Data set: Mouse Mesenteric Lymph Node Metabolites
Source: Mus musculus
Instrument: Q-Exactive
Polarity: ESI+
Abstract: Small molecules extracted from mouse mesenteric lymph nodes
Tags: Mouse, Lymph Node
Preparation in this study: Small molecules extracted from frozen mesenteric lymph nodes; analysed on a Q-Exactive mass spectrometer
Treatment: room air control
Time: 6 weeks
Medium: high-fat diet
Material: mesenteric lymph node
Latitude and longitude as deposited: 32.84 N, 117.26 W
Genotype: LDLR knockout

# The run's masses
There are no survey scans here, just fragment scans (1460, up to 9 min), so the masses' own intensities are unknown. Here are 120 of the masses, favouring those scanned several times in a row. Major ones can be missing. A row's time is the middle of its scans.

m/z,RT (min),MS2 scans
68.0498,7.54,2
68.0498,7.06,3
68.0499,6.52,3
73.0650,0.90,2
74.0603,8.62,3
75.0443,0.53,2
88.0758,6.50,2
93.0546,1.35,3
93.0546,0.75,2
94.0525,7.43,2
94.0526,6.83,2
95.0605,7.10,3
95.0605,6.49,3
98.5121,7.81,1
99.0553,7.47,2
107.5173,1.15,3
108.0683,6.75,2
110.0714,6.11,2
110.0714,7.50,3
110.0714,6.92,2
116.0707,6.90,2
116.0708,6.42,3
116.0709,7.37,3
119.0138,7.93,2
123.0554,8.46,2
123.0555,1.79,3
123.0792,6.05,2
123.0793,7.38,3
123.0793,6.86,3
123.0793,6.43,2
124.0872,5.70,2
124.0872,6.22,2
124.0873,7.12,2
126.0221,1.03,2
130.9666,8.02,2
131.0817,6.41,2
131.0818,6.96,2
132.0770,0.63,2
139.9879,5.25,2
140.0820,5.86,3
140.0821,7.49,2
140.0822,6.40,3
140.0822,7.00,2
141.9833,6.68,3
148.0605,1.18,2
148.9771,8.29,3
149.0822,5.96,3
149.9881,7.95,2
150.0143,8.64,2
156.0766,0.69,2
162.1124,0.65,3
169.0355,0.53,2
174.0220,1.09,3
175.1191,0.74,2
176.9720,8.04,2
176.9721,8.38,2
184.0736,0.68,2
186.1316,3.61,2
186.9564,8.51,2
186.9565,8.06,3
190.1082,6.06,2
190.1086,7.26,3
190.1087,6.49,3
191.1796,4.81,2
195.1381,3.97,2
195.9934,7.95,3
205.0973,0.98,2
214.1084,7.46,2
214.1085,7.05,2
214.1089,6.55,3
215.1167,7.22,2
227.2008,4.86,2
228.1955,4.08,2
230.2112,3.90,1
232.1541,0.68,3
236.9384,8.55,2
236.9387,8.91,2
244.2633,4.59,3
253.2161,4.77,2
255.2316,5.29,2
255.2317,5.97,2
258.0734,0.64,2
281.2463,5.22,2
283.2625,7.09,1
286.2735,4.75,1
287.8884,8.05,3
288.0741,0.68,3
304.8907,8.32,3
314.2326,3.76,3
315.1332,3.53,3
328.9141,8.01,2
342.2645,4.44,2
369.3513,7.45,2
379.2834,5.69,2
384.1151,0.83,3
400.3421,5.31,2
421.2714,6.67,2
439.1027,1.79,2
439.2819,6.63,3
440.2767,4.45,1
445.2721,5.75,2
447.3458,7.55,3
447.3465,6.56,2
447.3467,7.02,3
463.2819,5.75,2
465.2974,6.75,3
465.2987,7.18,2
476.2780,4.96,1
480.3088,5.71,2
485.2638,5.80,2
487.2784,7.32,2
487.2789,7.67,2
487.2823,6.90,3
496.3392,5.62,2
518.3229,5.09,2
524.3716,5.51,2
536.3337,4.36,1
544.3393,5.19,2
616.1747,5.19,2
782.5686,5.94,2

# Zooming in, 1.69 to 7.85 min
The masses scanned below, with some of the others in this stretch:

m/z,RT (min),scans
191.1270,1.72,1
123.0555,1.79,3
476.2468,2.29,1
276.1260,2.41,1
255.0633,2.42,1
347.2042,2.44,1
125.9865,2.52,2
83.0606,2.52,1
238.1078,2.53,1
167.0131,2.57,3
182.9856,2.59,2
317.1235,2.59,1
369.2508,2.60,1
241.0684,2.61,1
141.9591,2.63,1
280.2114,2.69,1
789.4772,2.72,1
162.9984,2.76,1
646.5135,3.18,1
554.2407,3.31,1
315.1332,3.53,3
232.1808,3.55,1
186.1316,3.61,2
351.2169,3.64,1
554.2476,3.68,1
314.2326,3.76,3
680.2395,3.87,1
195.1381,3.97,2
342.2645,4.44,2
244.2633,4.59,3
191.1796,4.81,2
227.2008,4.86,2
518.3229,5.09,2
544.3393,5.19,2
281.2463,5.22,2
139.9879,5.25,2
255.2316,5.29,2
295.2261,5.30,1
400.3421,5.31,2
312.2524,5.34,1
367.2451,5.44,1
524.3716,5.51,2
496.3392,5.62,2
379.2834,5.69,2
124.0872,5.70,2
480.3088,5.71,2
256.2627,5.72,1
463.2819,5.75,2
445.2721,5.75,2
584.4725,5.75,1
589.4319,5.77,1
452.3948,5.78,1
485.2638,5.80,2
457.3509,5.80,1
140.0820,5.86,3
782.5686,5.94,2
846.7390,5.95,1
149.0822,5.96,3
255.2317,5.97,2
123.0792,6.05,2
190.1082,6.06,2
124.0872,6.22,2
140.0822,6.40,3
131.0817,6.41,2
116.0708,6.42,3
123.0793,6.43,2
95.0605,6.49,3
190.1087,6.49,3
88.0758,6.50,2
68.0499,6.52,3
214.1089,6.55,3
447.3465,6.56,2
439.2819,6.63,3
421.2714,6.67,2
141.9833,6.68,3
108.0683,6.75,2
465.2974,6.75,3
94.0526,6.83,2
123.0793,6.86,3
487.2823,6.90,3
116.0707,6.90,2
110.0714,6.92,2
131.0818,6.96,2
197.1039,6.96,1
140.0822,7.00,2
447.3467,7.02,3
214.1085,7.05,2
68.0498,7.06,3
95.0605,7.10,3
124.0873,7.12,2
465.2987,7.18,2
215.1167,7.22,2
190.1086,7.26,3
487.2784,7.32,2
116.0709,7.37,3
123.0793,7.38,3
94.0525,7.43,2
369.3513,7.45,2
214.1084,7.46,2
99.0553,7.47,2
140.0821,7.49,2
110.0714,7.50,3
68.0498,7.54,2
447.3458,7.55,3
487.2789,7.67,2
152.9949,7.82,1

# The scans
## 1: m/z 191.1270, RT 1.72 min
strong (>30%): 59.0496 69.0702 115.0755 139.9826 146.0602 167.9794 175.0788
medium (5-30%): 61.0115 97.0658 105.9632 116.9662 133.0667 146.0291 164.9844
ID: Tentative composition C9H19O4+. Much of the strong signal is not assigned to this ion.

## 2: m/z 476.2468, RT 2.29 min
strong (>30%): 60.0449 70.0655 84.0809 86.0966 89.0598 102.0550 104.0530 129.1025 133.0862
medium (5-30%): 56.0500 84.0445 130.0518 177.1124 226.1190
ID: Small ions: 102.0550 C4H8NO2+, 89.0598 C4H9O2+, 86.0966 C5H12N+, 84.0809 C5H10N+, 84.0445 C4H6NO+, 70.0655 C4H8N+, 60.0449 C2H6NO+, 56.0500 C3H6N+. Possible markers: 89.0598 (polyethylene glycol unit), 86.0966 (leucine or isoleucine immonium), 84.0809 (lysine or pipecolate immonium). Formula: undetermined. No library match.

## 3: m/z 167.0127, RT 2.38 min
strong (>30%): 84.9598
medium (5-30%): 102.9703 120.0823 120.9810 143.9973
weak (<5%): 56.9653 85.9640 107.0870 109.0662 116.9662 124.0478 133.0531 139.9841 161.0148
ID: Reads as inorganic or metal-containing ion. Estimated probability 0.80.

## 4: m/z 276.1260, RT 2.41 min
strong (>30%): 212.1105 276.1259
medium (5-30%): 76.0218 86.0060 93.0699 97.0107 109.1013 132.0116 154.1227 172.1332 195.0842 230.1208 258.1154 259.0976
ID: [M+H]+ of C12H21NO4S; best candidate, uncertain: 2-(7-carboxyheptyl)-1,3-thiazolidine-4-carboxylic acid, O=C(O)CCCCCCCC1NC(C(=O)O)CS1. Estimated probability 0.68.
Candidates for C12H21NO4S [M+H]+, with the chance of each: 2-(7-carboxyheptyl)-1,3-thiazolidine-4-carboxylic acid, O=C(O)CCCCCCCC1NC(C(=O)O)CS1: 68%; other: 32%
Fragment ions: 76.0218 = C2H6NS+; 86.0060 = C3H4NS+; 93.0699 = C7H9+; 97.0107 = C5H5S+; 109.1013 = C8H13+; 132.0116 = C4H6NO2S+; 154.1227 = C9H16NO+; 172.1332 = C9H18NO2+; 195.0842 = C11H15OS+; 212.1105 = C11H18NOS+; 230.1208 = C11H20NO2S+; 258.1154 = C12H20NO3S+; 276.1259 = C12H22NO4S+ (precursor)

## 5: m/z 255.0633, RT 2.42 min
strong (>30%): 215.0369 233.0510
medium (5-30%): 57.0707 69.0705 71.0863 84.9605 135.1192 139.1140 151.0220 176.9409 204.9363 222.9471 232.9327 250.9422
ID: The ion is C10H16KO5+. Another ion of the same compound would help confirm this. Much of the strong signal is not assigned to this ion.

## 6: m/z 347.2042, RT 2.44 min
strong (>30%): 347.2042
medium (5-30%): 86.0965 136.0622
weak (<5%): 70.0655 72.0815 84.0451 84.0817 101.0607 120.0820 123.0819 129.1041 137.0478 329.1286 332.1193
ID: Small ions: 86.0965 C5H12N+, 84.0817 C5H10N+, 84.0451 C4H6NO+, 72.0815 C4H10N+, 70.0655 C4H8N+. Possible markers: 86.0965 (leucine or isoleucine immonium), 70.0655 (proline immonium). Formula: undetermined. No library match.

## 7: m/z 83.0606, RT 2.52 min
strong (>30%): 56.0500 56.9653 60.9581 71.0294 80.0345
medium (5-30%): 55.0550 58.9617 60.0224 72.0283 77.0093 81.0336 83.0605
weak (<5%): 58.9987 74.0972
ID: Tentative composition C4H7N2+. The call may need more than this one scan. Much of the strong signal is not assigned to this ion.

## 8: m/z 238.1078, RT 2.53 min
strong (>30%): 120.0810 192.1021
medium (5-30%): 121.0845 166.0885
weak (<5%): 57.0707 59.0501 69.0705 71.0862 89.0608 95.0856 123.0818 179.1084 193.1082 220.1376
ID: [M+H]+ of C12H15NO4; best candidate, uncertain: N-lactoyl-phenylalanine, CC(O)C(=O)NC(Cc1ccccc1)C(=O)O. Estimated probability 0.59.
Candidates for C12H15NO4 [M+H]+, with the chance of each: N-lactoyl-phenylalanine, CC(O)C(=O)NC(Cc1ccccc1)C(=O)O: 59%; 3-hydroxypropionyl phenylalanine, O=C(CCO)NC(Cc1ccccc1)C(=O)O: 7%; other: 34%
Fragment ions: 120.0810 = C8H10N+; 192.1021 = C11H14NO2+

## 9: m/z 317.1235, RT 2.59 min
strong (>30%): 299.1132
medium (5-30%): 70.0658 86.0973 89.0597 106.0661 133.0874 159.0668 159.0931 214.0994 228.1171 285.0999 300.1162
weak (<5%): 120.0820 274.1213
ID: Likely formula C15H16N4O4 ([M+H]+, ion C15H17N4O4+). Estimated probability 0.83. Likely class: Pteridines and derivatives. This scan alone may not settle the call.
Fragment ions: 70.0658 = C4H8N+; 86.0973 = C5H12N+; 106.0661 = C7H8N+; 159.0668 = C8H7N4+; 285.0999 = C14H13N4O3+; 299.1132 = C15H15N4O3+

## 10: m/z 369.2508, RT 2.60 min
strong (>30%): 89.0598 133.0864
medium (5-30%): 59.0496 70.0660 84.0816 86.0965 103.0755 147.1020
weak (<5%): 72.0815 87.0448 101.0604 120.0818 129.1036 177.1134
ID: Small ions: 89.0598 C4H9O2+, 86.0965 C5H12N+, 84.0816 C5H10N+, 70.0660 C4H8N+, 59.0496 C3H7O+. Possible markers: 89.0598 (polyethylene glycol unit), 86.0965 (leucine or isoleucine immonium). Candidate ion formulas, none certain: C16H38N2O5P+ 0.14. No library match.

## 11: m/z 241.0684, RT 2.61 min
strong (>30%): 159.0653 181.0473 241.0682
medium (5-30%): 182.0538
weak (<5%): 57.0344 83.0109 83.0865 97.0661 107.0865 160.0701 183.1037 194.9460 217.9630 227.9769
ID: Likely triacetin, CC(=O)OCC(COC(C)=O)OC(C)=O (C9H14O6, [M+Na]+). Estimated probability 0.89.
Candidates for C9H14O6 [M+Na]+, with the chance of each: triacetin, CC(=O)OCC(COC(C)=O)OC(C)=O: 89%; other: 11%
Fragment ions: 57.0344 = C3H5O+; 159.0653 = C7H11O4+; 181.0473 = C7H10NaO4+; 241.0682 = C9H14NaO6+ (precursor)

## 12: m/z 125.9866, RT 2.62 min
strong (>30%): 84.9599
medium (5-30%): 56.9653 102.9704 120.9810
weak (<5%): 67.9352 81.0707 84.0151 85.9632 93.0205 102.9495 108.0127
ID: Probably not a sample metabolite as such: calcium adduct ion, CaC3H4NO2+. Estimated probability 0.65.

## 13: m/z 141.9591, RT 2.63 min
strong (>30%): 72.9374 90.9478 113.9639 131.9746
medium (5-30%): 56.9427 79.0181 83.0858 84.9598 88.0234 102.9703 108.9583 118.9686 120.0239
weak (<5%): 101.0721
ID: Reads as inorganic or metal-containing ion. Estimated probability 0.80.

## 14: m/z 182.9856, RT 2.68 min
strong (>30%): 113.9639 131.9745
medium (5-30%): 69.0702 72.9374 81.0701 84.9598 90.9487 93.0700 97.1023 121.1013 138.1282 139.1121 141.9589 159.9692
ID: Reads as inorganic or metal-containing ion. Estimated probability 0.80.

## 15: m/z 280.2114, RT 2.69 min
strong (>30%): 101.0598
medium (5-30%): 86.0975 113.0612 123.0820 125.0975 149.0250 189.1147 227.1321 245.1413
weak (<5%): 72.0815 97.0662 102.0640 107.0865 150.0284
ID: Tentative composition C13H30NO5+. Estimated probability 0.66.
Fragment ions: 101.0598 = C5H9O2+; 107.0865 = C8H11+

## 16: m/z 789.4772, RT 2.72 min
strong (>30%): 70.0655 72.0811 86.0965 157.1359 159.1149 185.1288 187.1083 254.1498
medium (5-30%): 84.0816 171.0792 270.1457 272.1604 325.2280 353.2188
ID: [M+H]+ of C35H64N8O12; a weak lead is CC(C)CC(N)C(=O)NC(C)C(=O)NC(CO)C(=O)NC(C(=O)NC(CO)C(=O)NC(C(=O)NC(C(=O)NC(CC(C)C)C(=O)O)C(C)C)C(C)O)C(C)C or something close to it. Estimated probability 0.55.
Fragment ions: 70.0655 = C4H8N+; 72.0811 = C4H10N+; 84.0816 = C5H10N+; 86.0965 = C5H12N+; 171.0792 = C10H9N3+•; 185.1288 = C9H17N2O2+; 187.1083 = C8H15N2O3+; 254.1498 = C12H20N3O3+; 325.2280 = C21H29N2O+

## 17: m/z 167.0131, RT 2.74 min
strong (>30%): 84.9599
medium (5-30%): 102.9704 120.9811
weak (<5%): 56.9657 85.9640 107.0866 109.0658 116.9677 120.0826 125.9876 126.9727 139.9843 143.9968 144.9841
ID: Reads as inorganic or metal-containing ion. Estimated probability 0.80.

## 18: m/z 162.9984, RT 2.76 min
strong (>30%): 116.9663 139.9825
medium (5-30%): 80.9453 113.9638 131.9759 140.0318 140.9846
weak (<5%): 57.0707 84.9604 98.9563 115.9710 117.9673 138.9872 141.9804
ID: Reads as inorganic or metal-containing ion. Estimated probability 0.80.

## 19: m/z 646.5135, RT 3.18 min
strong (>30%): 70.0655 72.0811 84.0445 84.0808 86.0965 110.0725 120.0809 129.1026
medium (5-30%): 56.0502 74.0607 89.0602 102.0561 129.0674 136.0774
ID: Small ions: 120.0809 C8H10N+, 102.0561 C4H8NO2+, 89.0602 C4H9O2+, 86.0965 C5H12N+, 84.0808 C5H10N+, 84.0445 C4H6NO+, 74.0607 C3H8NO+, 72.0811 C4H10N+, 70.0655 C4H8N+, 56.0502 C3H6N+. Possible markers: 120.0809 (phenylalanine immonium), 86.0965 (leucine or isoleucine immonium), 84.0808 (lysine or pipecolate immonium). Formula: undetermined. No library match.

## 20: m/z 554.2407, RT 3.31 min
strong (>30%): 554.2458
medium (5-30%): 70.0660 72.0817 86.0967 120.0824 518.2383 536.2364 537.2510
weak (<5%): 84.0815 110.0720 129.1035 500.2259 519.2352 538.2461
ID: Small ions: 129.1035 C6H13N2O+, 86.0967 C5H12N+, 84.0815 C5H10N+, 72.0817 C4H10N+, 70.0660 C4H8N+. Possible markers: 86.0967 (leucine or isoleucine immonium), 70.0660 (proline immonium). Formula: undetermined. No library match.

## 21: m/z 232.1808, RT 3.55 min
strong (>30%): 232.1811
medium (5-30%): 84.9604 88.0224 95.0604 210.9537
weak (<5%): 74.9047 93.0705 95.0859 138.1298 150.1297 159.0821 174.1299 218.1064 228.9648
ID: Tentative composition C14H22N3+. The call may need more than this one scan.

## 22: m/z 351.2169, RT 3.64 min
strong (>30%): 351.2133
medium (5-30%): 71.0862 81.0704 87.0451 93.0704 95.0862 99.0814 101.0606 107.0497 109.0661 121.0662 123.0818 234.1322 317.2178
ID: Small ions: 107.0497 C7H7O+, 101.0606 C5H9O2+, 99.0814 C6H11O+, 95.0862 C7H11+, 93.0704 C7H9+, 87.0451 C4H7O2+, 81.0704 C6H9+, 71.0862 C5H11+. Formula: undetermined. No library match.

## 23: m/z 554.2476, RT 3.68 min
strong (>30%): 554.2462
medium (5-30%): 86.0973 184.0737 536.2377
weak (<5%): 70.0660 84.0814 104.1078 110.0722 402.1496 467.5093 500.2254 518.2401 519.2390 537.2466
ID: Neutral losses: H2O to 536.2377. Small ions: 104.1078 C5H14NO+, 86.0973 C5H12N+, 84.0814 C5H10N+, 70.0660 C4H8N+. Possible markers: 104.1078 (choline), 70.0660 (proline immonium). Candidate ion formulas, none certain: C25H42NNaO9P+ 0.24. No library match.

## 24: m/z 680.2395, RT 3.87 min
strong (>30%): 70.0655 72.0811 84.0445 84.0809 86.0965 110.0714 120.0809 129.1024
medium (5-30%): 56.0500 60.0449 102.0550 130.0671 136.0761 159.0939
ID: Small ions: 120.0809 C8H10N+, 102.0550 C4H8NO2+, 86.0965 C5H12N+, 84.0809 C5H10N+, 84.0445 C4H6NO+, 72.0811 C4H10N+, 70.0655 C4H8N+, 60.0449 C2H6NO+, 56.0500 C3H6N+. Possible markers: 120.0809 (phenylalanine immonium), 86.0965 (leucine or isoleucine immonium), 84.0809 (lysine or pipecolate immonium). Formula: undetermined. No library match.

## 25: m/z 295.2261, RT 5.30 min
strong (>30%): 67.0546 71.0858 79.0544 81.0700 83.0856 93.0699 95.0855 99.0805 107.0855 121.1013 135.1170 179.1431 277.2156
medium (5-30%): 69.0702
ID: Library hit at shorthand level: FA 18:3;O | C18H30O3 | [M+H]+.
Fragment ions: 67.0546 = C5H7+; 69.0702 = C5H9+; 71.0858 = C5H11+; 79.0544 = C6H7+; 81.0700 = C6H9+; 83.0856 = C6H11+; 93.0699 = C7H9+; 95.0855 = C7H11+; 99.0805 = C6H11O+; 107.0855 = C8H11+; 121.1013 = C9H13+; 135.1170 = C10H15+; 179.1431 = C12H19O+; 277.2156 = C18H29O2+

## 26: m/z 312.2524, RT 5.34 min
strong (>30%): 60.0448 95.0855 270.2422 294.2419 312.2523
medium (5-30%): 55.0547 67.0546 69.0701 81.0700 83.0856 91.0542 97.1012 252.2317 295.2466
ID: Elutes with scan 25, and together they fit one molecule, C18H30O3, as [M+H]+ there and [M+NH4]+ here. The ion is then C18H34NO3+.
Fragment ions: 55.0547 = C4H7+; 60.0448 = C2H6NO+; 67.0546 = C5H7+; 69.0701 = C5H9+; 81.0700 = C6H9+; 83.0856 = C6H11+; 91.0542 = C7H7+; 95.0855 = C7H11+; 97.1012 = C7H13+; 252.2317 = C16H30NO+; 270.2422 = C16H32NO2+; 294.2419 = C18H32NO2+; 312.2523 = C18H34NO3+ (precursor)

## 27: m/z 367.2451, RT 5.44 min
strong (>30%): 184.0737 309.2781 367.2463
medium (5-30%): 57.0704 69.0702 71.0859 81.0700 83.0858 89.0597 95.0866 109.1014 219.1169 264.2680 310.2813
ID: Small ions: 109.1014 C8H13+, 95.0866 C7H11+, 89.0597 C4H9O2+, 83.0858 C6H11+, 81.0700 C6H9+, 71.0859 C5H11+, 69.0702 C5H9+, 57.0704 C4H9+. Formula: undetermined. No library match.

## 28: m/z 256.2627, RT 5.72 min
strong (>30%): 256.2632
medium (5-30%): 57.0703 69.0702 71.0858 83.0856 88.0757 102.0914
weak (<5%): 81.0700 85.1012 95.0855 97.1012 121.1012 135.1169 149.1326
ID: [M+H]+ of C16H33NO. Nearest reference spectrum Palmitamide, CCCCCCCCCCCCCCCC(N)=O; the fit is partial, so an isomer is as likely. In shorthand, FA 16:0 amide. Chain, branch and double-bond positions are not determined.
Fragment ions: 57.0703 = C4H9+; 69.0702 = C5H9+; 71.0858 = C5H11+; 81.0700 = C6H9+; 83.0856 = C6H11+; 85.1012 = C6H13+; 88.0757 = C4H10NO+; 95.0855 = C7H11+; 97.1012 = C7H13+; 102.0914 = C5H12NO+; 121.1012 = C9H13+; 256.2632 = C16H34NO+ (precursor)

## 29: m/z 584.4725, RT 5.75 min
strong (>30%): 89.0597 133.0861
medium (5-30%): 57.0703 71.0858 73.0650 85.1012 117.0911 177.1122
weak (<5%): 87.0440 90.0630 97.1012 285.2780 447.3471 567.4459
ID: [M+NH4]+ of C30H62O9; a weak lead is CCCCCCCCCCCCCCOCCOCCOCCOCCOCCOCCOCCOCCO or something close to it. Estimated probability 0.50.
Fragment ions: 57.0703 = C4H9+; 71.0858 = C5H11+; 73.0650 = C4H9O+; 85.1012 = C6H13+; 87.0440 = C4H7O2+; 89.0597 = C4H9O2+; 97.1012 = C7H13+; 117.0911 = C6H13O2+; 133.0861 = C6H13O3+; 177.1122 = C8H17O4+; 285.2780 = C18H37O2+; 567.4459 = C30H63O9+

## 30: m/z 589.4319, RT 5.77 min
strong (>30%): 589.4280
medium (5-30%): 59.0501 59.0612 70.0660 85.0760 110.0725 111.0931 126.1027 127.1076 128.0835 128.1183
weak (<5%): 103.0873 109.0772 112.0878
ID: Comes out with scan 29, and the two masses fit one molecule, C30H62O9, as [M+NH4]+ there and [M+Na]+ here. From this scan alone: Small ions: 109.0772 C6H9N2+, 103.0873 C4H11N2O+, 85.0760 C4H9N2+, 70.0660 C4H8N+, 59.0612 C2H7N2+, 59.0501 C3H7O+. Possible markers: 70.0660 (proline immonium). Formula: undetermined. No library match.

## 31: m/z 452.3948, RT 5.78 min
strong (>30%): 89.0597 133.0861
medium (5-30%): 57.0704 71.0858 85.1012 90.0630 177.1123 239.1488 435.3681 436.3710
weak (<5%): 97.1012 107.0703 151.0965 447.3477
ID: [M+NH4]+ of C24H50O6; a weak lead is CCCCCCCCCCCCCCOCCOCCOCCOCCOCCO or something close to it. Estimated probability 0.55.
Fragment ions: 57.0704 = C4H9+; 71.0858 = C5H11+; 85.1012 = C6H13+; 97.1012 = C7H13+; 151.0965 = C6H15O4+; 239.1488 = C10H23O6+; 435.3681 = C24H51O6+

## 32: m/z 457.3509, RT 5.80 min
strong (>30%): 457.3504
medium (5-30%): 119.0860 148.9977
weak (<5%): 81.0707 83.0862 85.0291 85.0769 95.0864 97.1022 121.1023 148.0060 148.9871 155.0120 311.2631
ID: Comes out with scan 31, and together they fit one molecule, C24H50O6, as [M+NH4]+ there and [M+Na]+ here. So this ion is probably C24H50NaO6+.

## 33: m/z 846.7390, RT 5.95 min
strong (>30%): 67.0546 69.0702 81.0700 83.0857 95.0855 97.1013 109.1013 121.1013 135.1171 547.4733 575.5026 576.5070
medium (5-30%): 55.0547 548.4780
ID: Small ions: 135.1171 C10H15+, 121.1013 C9H13+, 109.1013 C8H13+, 97.1013 C7H13+, 95.0855 C7H11+, 83.0857 C6H11+, 81.0700 C6H9+, 69.0702 C5H9+, 67.0546 C5H7+, 55.0547 C4H7+. Formula: undetermined. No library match.

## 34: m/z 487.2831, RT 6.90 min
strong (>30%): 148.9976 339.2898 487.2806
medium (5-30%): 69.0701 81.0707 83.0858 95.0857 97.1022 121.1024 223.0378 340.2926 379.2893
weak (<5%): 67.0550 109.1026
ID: [M+Na]+ of C23H45O7P; a weak lead is CCCCCCCCC=CCCCCCCCC(=O)OCC(O)COP(=O)(O)OCC or something close to it. Estimated probability 0.52.
Candidates for C23H45O7P [M+Na]+, with the chance of each: CCCCCCCCC=CCCCCCCCC(=O)OCC(O)COP(=O)(O)OCC: 26%; CCCCCCCCC=CCCCCCCCC(=O)OCC(O)COP(=O)(OC)OC: 25%; other: 49%
Fragment ions: 67.0550 = C5H7+; 69.0701 = C5H9+; 81.0707 = C6H9+; 83.0858 = C6H11+; 95.0857 = C7H11+; 97.1022 = C7H13+; 148.9976 = C2H7NaO4P+; 339.2898 = C21H39O3+; 487.2806 = C23H45NaO7P+ (precursor)

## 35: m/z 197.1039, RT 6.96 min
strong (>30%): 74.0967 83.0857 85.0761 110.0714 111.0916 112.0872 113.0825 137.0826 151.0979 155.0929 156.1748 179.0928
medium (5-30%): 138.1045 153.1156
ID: Tentative composition C8H13N4O2+. Estimated probability 0.72.
Fragment ions: 83.0857 = C6H11+; 85.0761 = C4H9N2+; 110.0714 = C5H8N3+; 111.0916 = C6H11N2+; 112.0872 = C5H10N3+; 113.0825 = C4H9N4+; 137.0826 = C6H9N4+; 151.0979 = C7H11N4+; 155.0929 = C6H11N4O+; 179.0928 = C8H11N4O+

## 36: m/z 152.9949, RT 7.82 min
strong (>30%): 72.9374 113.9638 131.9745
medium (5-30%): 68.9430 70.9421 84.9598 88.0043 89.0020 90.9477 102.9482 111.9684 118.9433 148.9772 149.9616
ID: Reads as inorganic or metal-containing ion. Estimated probability 0.80.

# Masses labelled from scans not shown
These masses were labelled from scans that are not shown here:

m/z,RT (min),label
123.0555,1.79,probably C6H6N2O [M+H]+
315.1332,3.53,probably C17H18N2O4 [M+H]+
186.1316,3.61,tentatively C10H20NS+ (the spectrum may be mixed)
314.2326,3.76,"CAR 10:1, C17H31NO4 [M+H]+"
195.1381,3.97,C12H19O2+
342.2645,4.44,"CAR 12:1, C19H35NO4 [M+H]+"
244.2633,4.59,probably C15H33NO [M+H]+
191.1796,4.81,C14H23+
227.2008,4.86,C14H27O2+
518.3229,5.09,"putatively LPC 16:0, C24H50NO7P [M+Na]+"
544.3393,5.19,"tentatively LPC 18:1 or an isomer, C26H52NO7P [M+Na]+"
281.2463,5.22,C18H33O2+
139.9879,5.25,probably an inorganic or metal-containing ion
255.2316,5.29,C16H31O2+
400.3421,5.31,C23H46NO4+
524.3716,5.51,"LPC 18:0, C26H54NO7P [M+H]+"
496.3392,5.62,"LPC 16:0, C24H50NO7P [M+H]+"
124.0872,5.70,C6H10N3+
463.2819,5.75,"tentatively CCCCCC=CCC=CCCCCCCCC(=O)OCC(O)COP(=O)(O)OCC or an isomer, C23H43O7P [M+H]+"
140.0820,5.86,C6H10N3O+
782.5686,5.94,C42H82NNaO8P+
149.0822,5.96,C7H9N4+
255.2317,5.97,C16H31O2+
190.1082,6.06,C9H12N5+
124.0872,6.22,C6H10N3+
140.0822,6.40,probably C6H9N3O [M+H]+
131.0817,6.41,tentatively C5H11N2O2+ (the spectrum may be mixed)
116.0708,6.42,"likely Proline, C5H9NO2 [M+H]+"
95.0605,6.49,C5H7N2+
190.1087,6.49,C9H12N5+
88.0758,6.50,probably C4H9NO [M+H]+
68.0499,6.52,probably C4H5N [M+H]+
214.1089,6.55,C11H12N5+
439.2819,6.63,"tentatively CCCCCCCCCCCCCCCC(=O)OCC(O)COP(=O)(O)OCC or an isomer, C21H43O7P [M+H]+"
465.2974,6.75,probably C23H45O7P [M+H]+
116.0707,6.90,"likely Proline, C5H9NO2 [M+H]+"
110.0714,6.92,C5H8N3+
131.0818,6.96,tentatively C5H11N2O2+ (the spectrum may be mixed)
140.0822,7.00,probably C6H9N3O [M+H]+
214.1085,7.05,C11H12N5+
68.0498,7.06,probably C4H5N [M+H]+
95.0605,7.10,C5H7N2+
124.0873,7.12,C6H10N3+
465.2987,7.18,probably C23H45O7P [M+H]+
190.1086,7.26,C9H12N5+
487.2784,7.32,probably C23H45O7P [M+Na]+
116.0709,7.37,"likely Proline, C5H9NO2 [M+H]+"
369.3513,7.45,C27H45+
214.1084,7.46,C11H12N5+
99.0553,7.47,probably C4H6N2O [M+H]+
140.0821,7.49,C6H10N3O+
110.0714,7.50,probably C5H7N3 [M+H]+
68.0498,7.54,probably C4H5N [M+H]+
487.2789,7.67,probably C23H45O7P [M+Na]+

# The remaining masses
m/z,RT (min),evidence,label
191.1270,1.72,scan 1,tentatively C9H19O4+ (the spectrum may be mixed)
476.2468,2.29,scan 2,unassigned
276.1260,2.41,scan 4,"tentatively 2-(7-carboxyheptyl)-1,3-thiazolidine-4-carboxylic acid, C12H21NO4S [M+H]+"
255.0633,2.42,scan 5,probably C10H16KO5+ (the spectrum may be mixed)
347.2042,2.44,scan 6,unassigned
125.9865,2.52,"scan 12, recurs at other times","probably a calcium adduct ion (perhaps background, or a peak's tail)"
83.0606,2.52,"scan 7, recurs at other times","tentatively C4H7N2+ (the spectrum may be mixed) (perhaps background, or a peak's tail)"
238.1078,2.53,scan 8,"tentatively N-lactoyl-phenylalanine, C12H15NO4 [M+H]+"
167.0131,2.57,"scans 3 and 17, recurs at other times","probably an inorganic or metal-containing ion (perhaps background, or a peak's tail)"
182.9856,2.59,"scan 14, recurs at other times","probably an inorganic or metal-containing ion (perhaps background, or a peak's tail)"
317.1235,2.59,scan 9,probably C15H16N4O4 [M+H]+
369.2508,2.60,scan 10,unassigned
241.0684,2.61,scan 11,"likely triacetin, C9H14O6 [M+Na]+"
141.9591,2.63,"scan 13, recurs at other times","probably an inorganic or metal-containing ion (perhaps background, or a peak's tail)"
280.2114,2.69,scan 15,tentatively C13H30NO5+
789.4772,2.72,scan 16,"tentatively CC(C)CC(N)C(=O)NC(C)C(=O)NC(CO)C(=O)NC(C(=O)NC(CO)C(=O)NC(C(=O)NC(C(=O)NC(CC(C)C)C(=O)O)C(C)C)C(C)O)C(C)C or an isomer, C35H64N8O12 [M+H]+"
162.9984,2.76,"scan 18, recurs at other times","probably an inorganic or metal-containing ion (perhaps background, or a peak's tail)"
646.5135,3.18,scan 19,unassigned
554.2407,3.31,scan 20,unassigned
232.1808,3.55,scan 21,tentatively C14H22N3+
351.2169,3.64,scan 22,unassigned
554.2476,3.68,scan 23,unassigned
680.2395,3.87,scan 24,unassigned
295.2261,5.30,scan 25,"putatively FA 18:3;O, C18H30O3 [M+H]+"
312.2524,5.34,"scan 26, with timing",probably [M+NH4]+ of the molecule that gives 295.2261 (putatively FA 18:3;O)
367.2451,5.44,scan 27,unassigned
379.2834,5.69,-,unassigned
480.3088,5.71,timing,probably [M+NH4]+ of the molecule that gives 463.2819 (tentatively CCCCCC=CCC=CCCCCCCCC(=O)OCC(O)COP(=O)(O)OCC or an isomer)
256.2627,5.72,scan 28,"tentatively Palmitamide or an isomer, C16H33NO [M+H]+, usually a lab contaminant"
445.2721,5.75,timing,probably [M+H-H2O]+ of the molecule that gives 463.2819 (tentatively CCCCCC=CCC=CCCCCCCCC(=O)OCC(O)COP(=O)(O)OCC or an isomer)
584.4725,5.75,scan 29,"tentatively CCCCCCCCCCCCCCOCCOCCOCCOCCOCCOCCOCCOCCO or an isomer, C30H62O9 [M+NH4]+, usually a lab contaminant"
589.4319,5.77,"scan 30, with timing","probably [M+Na]+ of the molecule that gives 584.4725 (tentatively CCCCCCCCCCCCCCOCCOCCOCCOCCOCCOCCOCCOCCO or an isomer), usually a lab contaminant"
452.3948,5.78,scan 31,"tentatively CCCCCCCCCCCCCCOCCOCCOCCOCCOCCO or an isomer, C24H50O6 [M+NH4]+, usually a lab contaminant"
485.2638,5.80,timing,probably [M+Na]+ of the molecule that gives 463.2819 (tentatively CCCCCC=CCC=CCCCCCCCC(=O)OCC(O)COP(=O)(O)OCC or an isomer)
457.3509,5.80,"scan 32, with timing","probably [M+Na]+ of the molecule that gives 452.3948 (tentatively CCCCCCCCCCCCCCOCCOCCOCCOCCOCCO or an isomer), usually a lab contaminant"
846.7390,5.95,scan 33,unassigned
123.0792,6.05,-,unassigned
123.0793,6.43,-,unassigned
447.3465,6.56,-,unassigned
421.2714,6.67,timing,probably [M+H-H2O]+ of the molecule that gives 439.2819 (tentatively CCCCCCCCCCCCCCCC(=O)OCC(O)COP(=O)(O)OCC or an isomer)
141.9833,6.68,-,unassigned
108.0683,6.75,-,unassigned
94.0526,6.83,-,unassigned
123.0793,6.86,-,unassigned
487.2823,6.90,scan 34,"tentatively CCCCCCCCC=CCCCCCCCC(=O)OCC(O)COP(=O)(O)OCC or an isomer, C23H45O7P [M+Na]+"
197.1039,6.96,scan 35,tentatively C8H13N4O2+
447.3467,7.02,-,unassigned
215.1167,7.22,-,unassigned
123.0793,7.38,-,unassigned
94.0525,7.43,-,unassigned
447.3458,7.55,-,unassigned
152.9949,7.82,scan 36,probably an inorganic or metal-containing ion

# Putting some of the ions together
- At 5.30 min, 2 masses probably come from one molecule, putatively FA 18:3;O (C18H30O3): 295.2261 [M+H]+ and 312.2524 [M+NH4]+.
- At 5.75 min, 4 masses probably come from one molecule, tentatively CCCCCC=CCC=CCCCCCCCC(=O)OCC(O)COP(=O)(O)OCC or an isomer (C23H43O7P): 463.2819 [M+H]+, 485.2638 [M+Na]+, 480.3088 [M+NH4]+ and 445.2721 [M+H-H2O]+.
- At 5.75 min, 2 masses probably come from one molecule, tentatively CCCCCCCCCCCCCCOCCOCCOCCOCCOCCOCCOCCOCCO or an isomer (C30H62O9), usually a lab contaminant: 584.4725 [M+NH4]+ and 589.4319 [M+Na]+.
- At 5.78 min, 2 masses probably come from one molecule, tentatively CCCCCCCCCCCCCCOCCOCCOCCOCCOCCO or an isomer (C24H50O6), usually a lab contaminant: 452.3948 [M+NH4]+ and 457.3509 [M+Na]+.
- At 6.63 min, 2 masses probably come from one molecule, tentatively CCCCCCCCCCCCCCCC(=O)OCC(O)COP(=O)(O)OCC or an isomer (C21H43O7P): 439.2819 [M+H]+ and 421.2714 [M+H-H2O]+.